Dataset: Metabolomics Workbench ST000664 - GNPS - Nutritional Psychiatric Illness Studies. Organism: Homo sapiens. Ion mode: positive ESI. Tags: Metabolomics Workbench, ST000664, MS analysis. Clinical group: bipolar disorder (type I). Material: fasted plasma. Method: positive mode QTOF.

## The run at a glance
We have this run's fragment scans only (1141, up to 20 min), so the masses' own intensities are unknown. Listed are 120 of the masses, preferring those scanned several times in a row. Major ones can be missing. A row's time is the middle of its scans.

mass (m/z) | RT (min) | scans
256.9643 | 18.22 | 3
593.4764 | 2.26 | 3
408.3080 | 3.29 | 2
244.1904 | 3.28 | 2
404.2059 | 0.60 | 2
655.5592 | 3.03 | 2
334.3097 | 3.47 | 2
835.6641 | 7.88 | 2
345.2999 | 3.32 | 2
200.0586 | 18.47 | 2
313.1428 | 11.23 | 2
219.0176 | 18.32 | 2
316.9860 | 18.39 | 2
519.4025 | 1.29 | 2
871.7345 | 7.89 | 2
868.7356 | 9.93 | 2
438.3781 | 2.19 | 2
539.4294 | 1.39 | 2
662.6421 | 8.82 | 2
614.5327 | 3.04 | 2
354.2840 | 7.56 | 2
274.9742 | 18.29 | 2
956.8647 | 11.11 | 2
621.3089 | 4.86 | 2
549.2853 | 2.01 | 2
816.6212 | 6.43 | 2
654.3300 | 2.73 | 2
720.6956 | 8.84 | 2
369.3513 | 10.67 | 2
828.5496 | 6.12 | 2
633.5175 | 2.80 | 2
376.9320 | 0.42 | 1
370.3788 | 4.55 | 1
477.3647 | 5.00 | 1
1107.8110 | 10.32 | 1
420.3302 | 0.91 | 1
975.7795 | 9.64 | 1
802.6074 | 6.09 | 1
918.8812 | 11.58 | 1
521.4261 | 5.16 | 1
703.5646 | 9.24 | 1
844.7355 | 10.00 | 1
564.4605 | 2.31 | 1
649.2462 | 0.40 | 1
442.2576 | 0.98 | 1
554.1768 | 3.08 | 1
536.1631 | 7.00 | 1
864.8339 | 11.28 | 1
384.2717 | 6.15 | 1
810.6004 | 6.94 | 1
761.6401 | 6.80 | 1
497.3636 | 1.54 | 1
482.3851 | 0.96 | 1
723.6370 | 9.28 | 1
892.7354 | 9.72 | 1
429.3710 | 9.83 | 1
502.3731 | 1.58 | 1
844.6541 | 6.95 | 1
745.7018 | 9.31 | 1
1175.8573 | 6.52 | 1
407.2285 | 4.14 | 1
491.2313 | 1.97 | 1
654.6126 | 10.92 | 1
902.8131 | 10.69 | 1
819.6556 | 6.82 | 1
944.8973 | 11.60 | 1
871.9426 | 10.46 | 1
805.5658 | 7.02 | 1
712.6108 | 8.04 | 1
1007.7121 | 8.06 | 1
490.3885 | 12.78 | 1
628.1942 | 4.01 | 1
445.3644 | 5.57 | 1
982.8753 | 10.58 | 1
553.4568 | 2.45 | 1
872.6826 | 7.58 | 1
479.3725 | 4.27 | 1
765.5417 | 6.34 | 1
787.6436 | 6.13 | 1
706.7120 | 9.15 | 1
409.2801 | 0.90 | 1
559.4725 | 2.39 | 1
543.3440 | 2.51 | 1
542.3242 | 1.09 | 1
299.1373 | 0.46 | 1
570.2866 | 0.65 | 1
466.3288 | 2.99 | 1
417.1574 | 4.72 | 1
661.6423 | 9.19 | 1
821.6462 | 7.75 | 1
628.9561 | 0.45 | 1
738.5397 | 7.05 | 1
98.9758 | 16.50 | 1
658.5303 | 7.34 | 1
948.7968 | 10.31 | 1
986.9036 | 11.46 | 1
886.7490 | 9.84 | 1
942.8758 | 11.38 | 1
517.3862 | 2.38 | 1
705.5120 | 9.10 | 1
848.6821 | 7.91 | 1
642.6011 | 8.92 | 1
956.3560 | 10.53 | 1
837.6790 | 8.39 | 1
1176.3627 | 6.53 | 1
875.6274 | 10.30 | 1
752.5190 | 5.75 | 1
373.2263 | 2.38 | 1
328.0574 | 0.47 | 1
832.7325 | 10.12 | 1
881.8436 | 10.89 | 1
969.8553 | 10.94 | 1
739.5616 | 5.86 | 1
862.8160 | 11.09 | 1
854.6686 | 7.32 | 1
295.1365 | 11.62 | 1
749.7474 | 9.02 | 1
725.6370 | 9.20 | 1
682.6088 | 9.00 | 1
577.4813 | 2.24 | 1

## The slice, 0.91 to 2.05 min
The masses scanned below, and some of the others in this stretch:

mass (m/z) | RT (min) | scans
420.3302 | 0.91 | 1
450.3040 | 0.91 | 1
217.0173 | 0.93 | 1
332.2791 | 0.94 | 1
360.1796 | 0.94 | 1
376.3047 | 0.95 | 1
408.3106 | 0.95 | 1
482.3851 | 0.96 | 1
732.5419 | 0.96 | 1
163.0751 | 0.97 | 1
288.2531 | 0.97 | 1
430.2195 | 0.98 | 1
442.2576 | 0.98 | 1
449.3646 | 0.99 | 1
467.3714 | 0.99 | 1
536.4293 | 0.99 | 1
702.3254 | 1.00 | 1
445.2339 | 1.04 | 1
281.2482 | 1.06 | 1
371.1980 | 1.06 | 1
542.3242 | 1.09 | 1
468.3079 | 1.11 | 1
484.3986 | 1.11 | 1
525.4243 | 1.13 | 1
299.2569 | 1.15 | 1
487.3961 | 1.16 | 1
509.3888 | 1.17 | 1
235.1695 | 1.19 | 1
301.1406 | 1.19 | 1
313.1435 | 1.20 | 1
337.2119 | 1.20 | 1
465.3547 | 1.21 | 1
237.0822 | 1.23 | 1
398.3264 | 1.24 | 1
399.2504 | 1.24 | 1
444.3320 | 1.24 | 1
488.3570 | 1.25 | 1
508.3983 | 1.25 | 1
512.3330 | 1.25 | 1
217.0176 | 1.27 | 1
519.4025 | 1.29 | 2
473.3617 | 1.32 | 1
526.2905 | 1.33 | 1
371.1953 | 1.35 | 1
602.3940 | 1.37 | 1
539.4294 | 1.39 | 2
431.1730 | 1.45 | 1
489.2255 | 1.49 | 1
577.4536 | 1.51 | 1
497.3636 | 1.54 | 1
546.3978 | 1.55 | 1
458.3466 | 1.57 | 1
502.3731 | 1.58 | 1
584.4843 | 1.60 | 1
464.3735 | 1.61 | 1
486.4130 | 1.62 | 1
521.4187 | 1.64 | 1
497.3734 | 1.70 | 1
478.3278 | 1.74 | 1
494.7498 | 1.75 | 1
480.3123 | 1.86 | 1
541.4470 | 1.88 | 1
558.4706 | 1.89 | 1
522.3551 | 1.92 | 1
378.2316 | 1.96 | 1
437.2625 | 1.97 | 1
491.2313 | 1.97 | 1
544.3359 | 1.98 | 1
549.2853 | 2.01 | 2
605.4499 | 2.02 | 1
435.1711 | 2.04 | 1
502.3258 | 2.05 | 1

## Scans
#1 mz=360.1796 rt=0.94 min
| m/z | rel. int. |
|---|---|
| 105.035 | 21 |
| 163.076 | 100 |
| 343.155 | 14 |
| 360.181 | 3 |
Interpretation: [M+NH4]+ of C20H22O5; a weak lead is Di(propylene glycol) dibenzoate, CC(COCC(C)OC(=O)c1ccccc1)OC(=O)c1ccccc1 or something close to it. Confidence 0.58.
Chance of each structure for C20H22O5 [M+NH4]+:
- Di(propylene glycol) dibenzoate, CC(COCC(C)OC(=O)c1ccccc1)OC(=O)c1ccccc1 0.40
- 3-(3-benzoyloxypropoxy)propyl benzoate, O=C(OCCCOCCCOC(=O)c1ccccc1)c1ccccc1 0.08
- 2-(2-benzoyloxypropoxy)propyl benzoate, CC(COC(=O)c1ccccc1)OCC(C)OC(=O)c1ccccc1 0.04
- 2-(1-benzoyloxypropan-2-yloxy)propyl benzoate, CC(COC(=O)c1ccccc1)OC(C)COC(=O)c1ccccc1 0.03
- not listed 0.45
Annotated peaks:
- 105.035 C7H5O+
- 163.076 C10H11O2+ loss of C10H15NO3
- 343.155 C20H23O5+ loss of NH3
- 360.181 C20H26NO5+ (precursor)

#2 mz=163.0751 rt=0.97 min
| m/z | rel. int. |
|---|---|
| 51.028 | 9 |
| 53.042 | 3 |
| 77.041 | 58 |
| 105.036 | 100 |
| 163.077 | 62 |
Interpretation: Best ion formula, uncertain: C10H11O2+. A better scan would help confirm this. Much of the strong signal is not assigned to this ion.

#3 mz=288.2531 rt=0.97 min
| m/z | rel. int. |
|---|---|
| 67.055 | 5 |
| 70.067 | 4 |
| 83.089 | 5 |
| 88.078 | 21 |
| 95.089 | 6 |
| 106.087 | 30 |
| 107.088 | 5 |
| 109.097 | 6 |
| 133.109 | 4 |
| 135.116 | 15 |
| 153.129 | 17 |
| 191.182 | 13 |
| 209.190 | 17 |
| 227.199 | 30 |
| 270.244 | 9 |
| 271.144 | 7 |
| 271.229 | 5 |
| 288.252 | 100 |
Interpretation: Composition C16H34NO3+; not identified further. A better scan would help confirm this.

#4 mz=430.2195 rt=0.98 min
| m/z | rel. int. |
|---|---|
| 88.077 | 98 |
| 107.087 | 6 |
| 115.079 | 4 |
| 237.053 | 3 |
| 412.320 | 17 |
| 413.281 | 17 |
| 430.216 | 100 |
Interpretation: Low-mass fragments fit 107.087 C8H11+, 88.077 C4H10NO+. No confident formula. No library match.

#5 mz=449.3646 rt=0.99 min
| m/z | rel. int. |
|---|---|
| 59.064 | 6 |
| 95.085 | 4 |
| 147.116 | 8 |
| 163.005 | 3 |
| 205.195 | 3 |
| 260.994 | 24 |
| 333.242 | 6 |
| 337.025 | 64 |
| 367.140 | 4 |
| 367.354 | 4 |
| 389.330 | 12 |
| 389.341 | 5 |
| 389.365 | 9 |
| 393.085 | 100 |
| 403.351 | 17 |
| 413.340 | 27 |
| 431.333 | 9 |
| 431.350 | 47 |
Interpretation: Best ion formula, uncertain: C28H49O4+. A better scan would help confirm this.

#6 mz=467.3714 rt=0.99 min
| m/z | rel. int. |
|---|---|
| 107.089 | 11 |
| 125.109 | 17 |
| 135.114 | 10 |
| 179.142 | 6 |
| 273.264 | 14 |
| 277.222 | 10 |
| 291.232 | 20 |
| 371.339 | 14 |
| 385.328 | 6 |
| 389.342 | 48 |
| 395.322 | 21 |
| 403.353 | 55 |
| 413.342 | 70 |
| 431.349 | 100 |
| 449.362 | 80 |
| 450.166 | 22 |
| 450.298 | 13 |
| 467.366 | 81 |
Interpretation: Losses from the precursor: H2O to 449.362, 3 H2O to 413.342. Low-mass fragments fit 125.109 C7H13N2+. No confident formula. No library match.

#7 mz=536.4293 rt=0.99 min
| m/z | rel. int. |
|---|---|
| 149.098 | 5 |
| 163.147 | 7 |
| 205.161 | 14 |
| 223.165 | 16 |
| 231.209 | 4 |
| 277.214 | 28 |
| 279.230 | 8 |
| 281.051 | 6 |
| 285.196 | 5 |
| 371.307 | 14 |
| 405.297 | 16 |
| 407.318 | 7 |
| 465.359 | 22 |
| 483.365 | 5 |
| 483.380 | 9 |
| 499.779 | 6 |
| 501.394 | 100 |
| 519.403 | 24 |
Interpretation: Best ion formula, uncertain: C32H58NO5+. A better scan would help confirm this. Confidence 0.73.
Annotated peaks:
- 205.161 C14H21O+
- 407.318 C25H43O4+ loss of C7H15NO
- 465.359 C28H49O5+ loss of C4H9N
- 501.394 C32H53O4+ loss of H2O + NH3
- 519.403 C32H55O5+ loss of NH3

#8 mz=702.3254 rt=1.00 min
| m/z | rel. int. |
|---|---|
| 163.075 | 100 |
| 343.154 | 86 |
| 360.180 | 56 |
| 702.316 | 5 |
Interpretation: Elutes with scan 1, and the two masses fit one molecule, C20H22O5, as [M+NH4]+ there and [2M+NH4]+ here. [2M+NH4]+ of C20H22O5; a weak lead is Di(propylene glycol) dibenzoate, CC(COCC(C)OC(=O)c1ccccc1)OC(=O)c1ccccc1 or something close to it. This ion alone may not settle the call. Confidence 0.69.
Annotated peaks:
- 163.075 C10H11O2+
- 343.154 C20H23O5+
- 360.180 C20H26NO5+

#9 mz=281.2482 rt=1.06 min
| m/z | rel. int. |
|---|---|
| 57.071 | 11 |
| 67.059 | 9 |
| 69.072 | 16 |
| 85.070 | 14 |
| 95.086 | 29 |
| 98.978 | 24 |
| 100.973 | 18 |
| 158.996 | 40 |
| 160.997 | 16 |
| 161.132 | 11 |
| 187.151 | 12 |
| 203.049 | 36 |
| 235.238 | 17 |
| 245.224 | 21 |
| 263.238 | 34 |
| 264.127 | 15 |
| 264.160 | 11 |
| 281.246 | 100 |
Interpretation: Best ion formula, uncertain: C18H33O2+.

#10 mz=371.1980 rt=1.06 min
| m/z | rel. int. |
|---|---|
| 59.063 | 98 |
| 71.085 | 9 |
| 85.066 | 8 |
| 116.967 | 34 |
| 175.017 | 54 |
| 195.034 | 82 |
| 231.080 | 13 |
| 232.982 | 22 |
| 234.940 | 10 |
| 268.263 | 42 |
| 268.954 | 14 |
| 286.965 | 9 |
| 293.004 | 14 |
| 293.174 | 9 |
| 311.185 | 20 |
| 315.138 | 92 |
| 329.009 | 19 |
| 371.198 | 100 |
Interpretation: Losses from the precursor: C4H8 to 315.138. Low-mass fragments fit 85.066 C5H9O+, 71.085 C5H11+. No confident formula. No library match.

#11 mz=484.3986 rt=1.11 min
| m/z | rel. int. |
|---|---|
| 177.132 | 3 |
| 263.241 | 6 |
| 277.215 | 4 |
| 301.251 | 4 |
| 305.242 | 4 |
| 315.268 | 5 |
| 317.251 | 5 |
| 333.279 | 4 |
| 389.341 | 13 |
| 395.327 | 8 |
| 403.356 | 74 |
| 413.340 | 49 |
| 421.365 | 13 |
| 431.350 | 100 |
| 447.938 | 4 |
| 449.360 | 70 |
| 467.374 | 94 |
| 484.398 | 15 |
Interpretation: Best ion formula, uncertain: C28H54NO5+. Confidence 0.69.
Annotated peaks:
- 389.341 C26H45O2+
- 403.356 C27H47O2+
- 413.340 C28H45O2+
- 431.350 C28H47O3+ loss of 2 H2O + NH3
- 449.360 C28H49O4+ loss of H2O + NH3
- 467.374 C28H51O5+ loss of NH3
- 484.398 C28H54NO5+ (precursor)

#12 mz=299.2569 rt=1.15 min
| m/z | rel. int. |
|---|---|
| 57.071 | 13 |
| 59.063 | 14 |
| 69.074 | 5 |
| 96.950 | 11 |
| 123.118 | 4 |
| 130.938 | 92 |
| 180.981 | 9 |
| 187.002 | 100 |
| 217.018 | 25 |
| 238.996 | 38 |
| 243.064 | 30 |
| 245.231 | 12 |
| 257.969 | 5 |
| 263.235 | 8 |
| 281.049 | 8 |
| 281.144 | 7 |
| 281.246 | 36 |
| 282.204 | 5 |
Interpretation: Best ion formula, uncertain: C18H35O3+. Much of the strong signal is not assigned to this ion.

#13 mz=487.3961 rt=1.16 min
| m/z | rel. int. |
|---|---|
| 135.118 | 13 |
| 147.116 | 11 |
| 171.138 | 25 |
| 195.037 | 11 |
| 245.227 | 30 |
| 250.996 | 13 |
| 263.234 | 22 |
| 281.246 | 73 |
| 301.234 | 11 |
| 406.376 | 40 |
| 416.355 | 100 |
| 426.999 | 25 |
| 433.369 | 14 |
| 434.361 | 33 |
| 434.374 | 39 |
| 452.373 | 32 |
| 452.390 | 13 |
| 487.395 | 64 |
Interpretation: Best ion formula, uncertain: C28H55O6+. A better scan would help confirm this.

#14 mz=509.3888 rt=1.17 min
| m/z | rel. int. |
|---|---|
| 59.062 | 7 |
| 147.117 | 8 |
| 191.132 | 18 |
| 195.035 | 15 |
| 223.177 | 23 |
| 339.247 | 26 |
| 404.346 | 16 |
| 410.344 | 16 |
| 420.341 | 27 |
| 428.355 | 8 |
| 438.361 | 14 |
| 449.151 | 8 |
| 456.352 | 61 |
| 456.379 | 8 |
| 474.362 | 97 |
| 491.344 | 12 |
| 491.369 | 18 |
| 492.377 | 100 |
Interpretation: Low-mass fragments fit 147.117 C11H15+, 59.062 C2H7N2+. No confident formula. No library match.

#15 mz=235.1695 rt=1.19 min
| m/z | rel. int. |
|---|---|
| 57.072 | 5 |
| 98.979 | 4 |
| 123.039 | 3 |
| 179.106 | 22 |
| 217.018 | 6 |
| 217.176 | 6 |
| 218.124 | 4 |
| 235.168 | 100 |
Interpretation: Best ion formula, uncertain: C15H23O2+. A better scan would help confirm this.

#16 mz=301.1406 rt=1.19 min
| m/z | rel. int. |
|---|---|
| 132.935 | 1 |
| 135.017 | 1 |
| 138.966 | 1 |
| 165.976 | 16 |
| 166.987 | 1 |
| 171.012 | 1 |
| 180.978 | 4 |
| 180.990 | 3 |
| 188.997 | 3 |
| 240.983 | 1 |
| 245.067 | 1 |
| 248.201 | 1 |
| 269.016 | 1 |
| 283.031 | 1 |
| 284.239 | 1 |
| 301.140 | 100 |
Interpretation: Best ion formula, uncertain: C16H22NaO4+.

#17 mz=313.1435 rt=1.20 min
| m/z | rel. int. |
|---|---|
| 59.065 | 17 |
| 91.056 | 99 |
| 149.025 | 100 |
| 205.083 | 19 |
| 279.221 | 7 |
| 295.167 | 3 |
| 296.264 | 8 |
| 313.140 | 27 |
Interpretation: Composition C19H21O4+; not identified further. A better scan would help confirm this.

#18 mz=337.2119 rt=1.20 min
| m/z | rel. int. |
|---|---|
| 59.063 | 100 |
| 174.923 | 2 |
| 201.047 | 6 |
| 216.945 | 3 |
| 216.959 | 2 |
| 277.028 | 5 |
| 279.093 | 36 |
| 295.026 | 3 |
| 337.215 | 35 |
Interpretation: Best ion formula, uncertain: C18H34KO3+. This ion alone may not settle the call. Much of the strong signal is not assigned to this ion.

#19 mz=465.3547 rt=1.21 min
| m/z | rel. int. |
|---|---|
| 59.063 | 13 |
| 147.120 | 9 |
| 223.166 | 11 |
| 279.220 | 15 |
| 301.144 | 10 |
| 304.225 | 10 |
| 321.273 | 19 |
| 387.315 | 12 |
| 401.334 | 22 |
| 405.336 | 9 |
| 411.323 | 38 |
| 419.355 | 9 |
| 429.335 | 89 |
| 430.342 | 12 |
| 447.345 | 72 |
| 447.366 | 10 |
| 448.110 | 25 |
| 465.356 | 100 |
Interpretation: C28H49O5+; most likely C28H48O5 as [M+H]+. No structure assigned. Confidence 0.75.
Annotated peaks:
- 387.315 C22H43O5+ loss of C6H6
- 405.336 C26H45O3+ loss of C2H4O2
- 419.355 C27H47O3+ loss of CH2O2
- 429.335 C28H45O3+ loss of 2 H2O
- 447.345 C28H47O4+ loss of H2O
- 465.356 C28H49O5+ (precursor)

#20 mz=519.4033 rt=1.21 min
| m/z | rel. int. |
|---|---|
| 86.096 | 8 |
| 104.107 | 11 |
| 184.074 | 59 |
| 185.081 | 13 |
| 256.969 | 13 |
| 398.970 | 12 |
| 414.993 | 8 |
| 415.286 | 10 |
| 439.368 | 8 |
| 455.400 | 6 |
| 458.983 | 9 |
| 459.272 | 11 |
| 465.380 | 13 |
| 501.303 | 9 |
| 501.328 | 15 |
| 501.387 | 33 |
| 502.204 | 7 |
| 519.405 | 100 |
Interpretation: Low-mass fragments fit 104.107 C5H14NO+, 86.096 C5H12N+. No confident formula. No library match.

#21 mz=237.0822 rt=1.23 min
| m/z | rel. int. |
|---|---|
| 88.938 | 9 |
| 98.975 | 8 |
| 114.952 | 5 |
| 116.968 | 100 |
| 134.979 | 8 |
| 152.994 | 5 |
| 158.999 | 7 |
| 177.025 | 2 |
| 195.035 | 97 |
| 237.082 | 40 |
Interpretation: Likely inorganic or metal-containing ion. Confidence 0.93.

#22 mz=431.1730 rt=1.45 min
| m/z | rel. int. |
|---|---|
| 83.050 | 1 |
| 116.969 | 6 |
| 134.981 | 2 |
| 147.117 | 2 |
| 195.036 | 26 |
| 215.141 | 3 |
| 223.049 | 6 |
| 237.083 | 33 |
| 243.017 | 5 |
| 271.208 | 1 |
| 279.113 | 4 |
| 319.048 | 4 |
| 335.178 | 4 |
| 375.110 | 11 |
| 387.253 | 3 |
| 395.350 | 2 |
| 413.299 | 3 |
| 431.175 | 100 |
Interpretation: Low-mass fragments fit 147.117 C11H15+. Candidate ion formulas, none certain: C21H27N4O4S+, score 0.16. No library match.

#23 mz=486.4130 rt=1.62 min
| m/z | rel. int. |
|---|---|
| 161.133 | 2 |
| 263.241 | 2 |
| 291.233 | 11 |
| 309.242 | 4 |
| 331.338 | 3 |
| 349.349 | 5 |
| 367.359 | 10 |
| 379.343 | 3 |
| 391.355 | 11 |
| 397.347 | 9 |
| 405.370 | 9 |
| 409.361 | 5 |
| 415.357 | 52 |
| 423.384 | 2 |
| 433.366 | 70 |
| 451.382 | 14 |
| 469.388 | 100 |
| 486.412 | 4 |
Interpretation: Best ion formula, uncertain: C28H56NO5+. This ion alone may not settle the call. Confidence 0.79.
Annotated peaks:
- 349.349 C24H45O+ loss of C4H11NO4
- 367.359 C24H47O2+ loss of C4H9NO3
- 391.355 C26H47O2+
- 397.347 C28H45O+
- 415.357 C28H47O2+
- 433.366 C28H49O3+ loss of 2 H2O + NH3
- 451.382 C28H51O4+ loss of H2O + NH3
- 469.388 C28H53O5+ loss of NH3
- 486.412 C28H56NO5+ (precursor)

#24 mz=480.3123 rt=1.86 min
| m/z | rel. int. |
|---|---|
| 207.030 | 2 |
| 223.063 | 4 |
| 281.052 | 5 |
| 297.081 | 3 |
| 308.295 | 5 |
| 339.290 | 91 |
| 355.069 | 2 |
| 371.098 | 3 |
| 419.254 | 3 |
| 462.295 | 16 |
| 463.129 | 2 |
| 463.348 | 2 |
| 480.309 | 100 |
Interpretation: C23H47NO7P+; most likely C23H46NO7P as [M+H]+. No structure assigned. Confidence 0.96. Likely class: Glycerophospholipids.
Annotated peaks:
- 308.295 C20H38NO+ loss of C3H9O6P
- 339.290 C21H39O3+ loss of C2H8NO4P
- 462.295 C23H45NO6P+ loss of H2O
- 480.309 C23H47NO7P+ (precursor)

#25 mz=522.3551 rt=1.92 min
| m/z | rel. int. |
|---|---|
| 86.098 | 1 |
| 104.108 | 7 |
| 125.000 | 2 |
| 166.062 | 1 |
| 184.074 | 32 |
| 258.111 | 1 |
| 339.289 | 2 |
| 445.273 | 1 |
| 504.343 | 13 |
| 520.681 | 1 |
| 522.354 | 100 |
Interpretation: Fragments are those of a lysophosphatidylcholine. Mass fits LPC 18:1, C26H52NO7P, as [M+H]+.
Annotated peaks:
- 104.108 C5H14NO+
- 125.000 C2H6O4P+
- 184.074 C5H15NO4P+
- 339.289 C21H39O3+ loss of C5H14NO4P
- 504.343 C26H51NO6P+ loss of H2O
- 522.354 C26H53NO7P+ (precursor)

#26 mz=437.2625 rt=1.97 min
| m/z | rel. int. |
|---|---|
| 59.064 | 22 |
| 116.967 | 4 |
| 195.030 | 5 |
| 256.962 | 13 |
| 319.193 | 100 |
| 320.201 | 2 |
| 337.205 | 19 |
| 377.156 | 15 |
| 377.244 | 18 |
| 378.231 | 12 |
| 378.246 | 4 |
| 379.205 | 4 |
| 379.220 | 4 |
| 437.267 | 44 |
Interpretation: Losses from the precursor: C2H4O2 to 377.244. Candidate ion formulas, none certain: C23H37N2O6+, score 0.10. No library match.

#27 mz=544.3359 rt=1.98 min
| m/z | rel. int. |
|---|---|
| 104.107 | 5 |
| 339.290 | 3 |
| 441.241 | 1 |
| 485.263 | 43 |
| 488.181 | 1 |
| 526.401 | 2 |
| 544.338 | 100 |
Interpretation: Comes out with scan 25, and together they fit one molecule, C26H52NO7P, as [M+H]+ there and [M+Na]+ here. That would make the ion C26H52NNaO7P+.
Annotated peaks:
- 104.107 C5H14NO+
- 485.263 C23H43NaO7P+ loss of C3H9N
- 544.338 C26H52NNaO7P+ (precursor)

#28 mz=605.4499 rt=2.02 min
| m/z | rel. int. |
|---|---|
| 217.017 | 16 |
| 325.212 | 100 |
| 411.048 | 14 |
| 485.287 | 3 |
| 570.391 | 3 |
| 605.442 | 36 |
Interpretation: Candidate ion formulas, none certain: C35H61N2O6+, score 0.10. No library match.

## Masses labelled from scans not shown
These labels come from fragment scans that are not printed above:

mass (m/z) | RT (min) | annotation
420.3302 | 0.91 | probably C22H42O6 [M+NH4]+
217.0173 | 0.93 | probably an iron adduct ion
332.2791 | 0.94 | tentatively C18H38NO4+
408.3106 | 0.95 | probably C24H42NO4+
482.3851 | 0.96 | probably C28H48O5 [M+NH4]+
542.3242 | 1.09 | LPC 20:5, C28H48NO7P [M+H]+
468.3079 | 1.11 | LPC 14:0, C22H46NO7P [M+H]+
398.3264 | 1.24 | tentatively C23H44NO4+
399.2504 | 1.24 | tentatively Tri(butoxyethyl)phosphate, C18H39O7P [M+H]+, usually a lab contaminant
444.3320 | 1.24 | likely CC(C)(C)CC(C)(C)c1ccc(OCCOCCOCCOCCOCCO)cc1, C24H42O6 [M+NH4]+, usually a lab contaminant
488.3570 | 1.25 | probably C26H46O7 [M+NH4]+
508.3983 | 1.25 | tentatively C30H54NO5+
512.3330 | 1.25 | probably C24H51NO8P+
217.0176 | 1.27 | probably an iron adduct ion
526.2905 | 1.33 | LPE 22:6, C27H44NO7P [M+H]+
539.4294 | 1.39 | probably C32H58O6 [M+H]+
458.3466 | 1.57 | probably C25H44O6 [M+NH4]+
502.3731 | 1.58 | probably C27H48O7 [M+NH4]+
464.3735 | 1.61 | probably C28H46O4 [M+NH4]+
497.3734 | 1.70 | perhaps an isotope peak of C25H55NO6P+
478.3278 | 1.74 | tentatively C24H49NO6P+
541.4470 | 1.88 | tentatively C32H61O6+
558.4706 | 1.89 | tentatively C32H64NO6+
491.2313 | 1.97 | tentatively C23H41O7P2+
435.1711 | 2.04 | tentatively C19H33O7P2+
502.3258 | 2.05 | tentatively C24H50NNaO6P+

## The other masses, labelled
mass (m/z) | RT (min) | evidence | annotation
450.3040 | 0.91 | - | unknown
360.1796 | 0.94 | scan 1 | tentatively Di(propylene glycol) dibenzoate or an isomer, C20H22O5 [M+NH4]+, usually a lab contaminant
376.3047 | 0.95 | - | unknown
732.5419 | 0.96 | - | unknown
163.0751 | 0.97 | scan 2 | tentatively C10H11O2+ (the spectrum may be mixed)
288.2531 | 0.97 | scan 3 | probably C16H34NO3+
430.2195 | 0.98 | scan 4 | unknown
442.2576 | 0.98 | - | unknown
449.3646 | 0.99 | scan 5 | tentatively C28H49O4+
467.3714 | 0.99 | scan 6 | unknown
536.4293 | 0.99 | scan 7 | tentatively C32H58NO5+
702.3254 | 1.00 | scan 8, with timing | probably [2M+NH4]+ of the molecule that gives 360.1796 (tentatively Di(propylene glycol) dibenzoate or an isomer), usually a lab contaminant
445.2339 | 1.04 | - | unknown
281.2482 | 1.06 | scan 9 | tentatively C18H33O2+
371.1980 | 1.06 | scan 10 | unknown
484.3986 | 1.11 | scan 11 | tentatively C28H54NO5+
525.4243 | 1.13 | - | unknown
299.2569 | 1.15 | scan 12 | tentatively C18H35O3+ (the spectrum may be mixed)
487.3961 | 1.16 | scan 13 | tentatively C28H55O6+
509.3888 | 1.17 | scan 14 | unknown
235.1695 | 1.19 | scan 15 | tentatively C15H23O2+
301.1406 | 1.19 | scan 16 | tentatively C16H22NaO4+
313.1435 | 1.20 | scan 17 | probably C19H21O4+
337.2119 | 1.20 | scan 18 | tentatively C18H34KO3+ (the spectrum may be mixed)
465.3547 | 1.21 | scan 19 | probably C28H48O5 [M+H]+
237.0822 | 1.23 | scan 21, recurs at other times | probably an inorganic or metal-containing ion (perhaps background, or a peak's tail)
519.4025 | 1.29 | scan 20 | unknown
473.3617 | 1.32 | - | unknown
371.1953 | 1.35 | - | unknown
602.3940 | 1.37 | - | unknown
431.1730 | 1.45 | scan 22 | unknown
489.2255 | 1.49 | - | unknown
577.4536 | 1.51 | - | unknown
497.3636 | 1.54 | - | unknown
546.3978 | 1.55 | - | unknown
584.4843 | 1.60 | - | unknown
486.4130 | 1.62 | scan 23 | tentatively C28H56NO5+
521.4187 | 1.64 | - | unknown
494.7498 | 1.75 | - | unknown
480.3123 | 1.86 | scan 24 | probably C23H46NO7P [M+H]+
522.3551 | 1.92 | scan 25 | LPC 18:1, C26H52NO7P [M+H]+
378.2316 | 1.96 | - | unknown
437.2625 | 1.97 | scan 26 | unknown
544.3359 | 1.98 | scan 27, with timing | probably [M+Na]+ of the molecule that gives 522.3551 (LPC 18:1)
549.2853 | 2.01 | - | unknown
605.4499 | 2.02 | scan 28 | unknown

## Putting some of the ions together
- At 0.94 min, 2 masses probably come from one molecule, tentatively Di(propylene glycol) dibenzoate or an isomer (C20H22O5), usually a lab contaminant: 360.1796 [M+NH4]+ and 702.3254 [2M+NH4]+.
- At 1.92 min, 2 masses probably come from one molecule, LPC 18:1 (C26H52NO7P): 522.3551 [M+H]+ and 544.3359 [M+Na]+.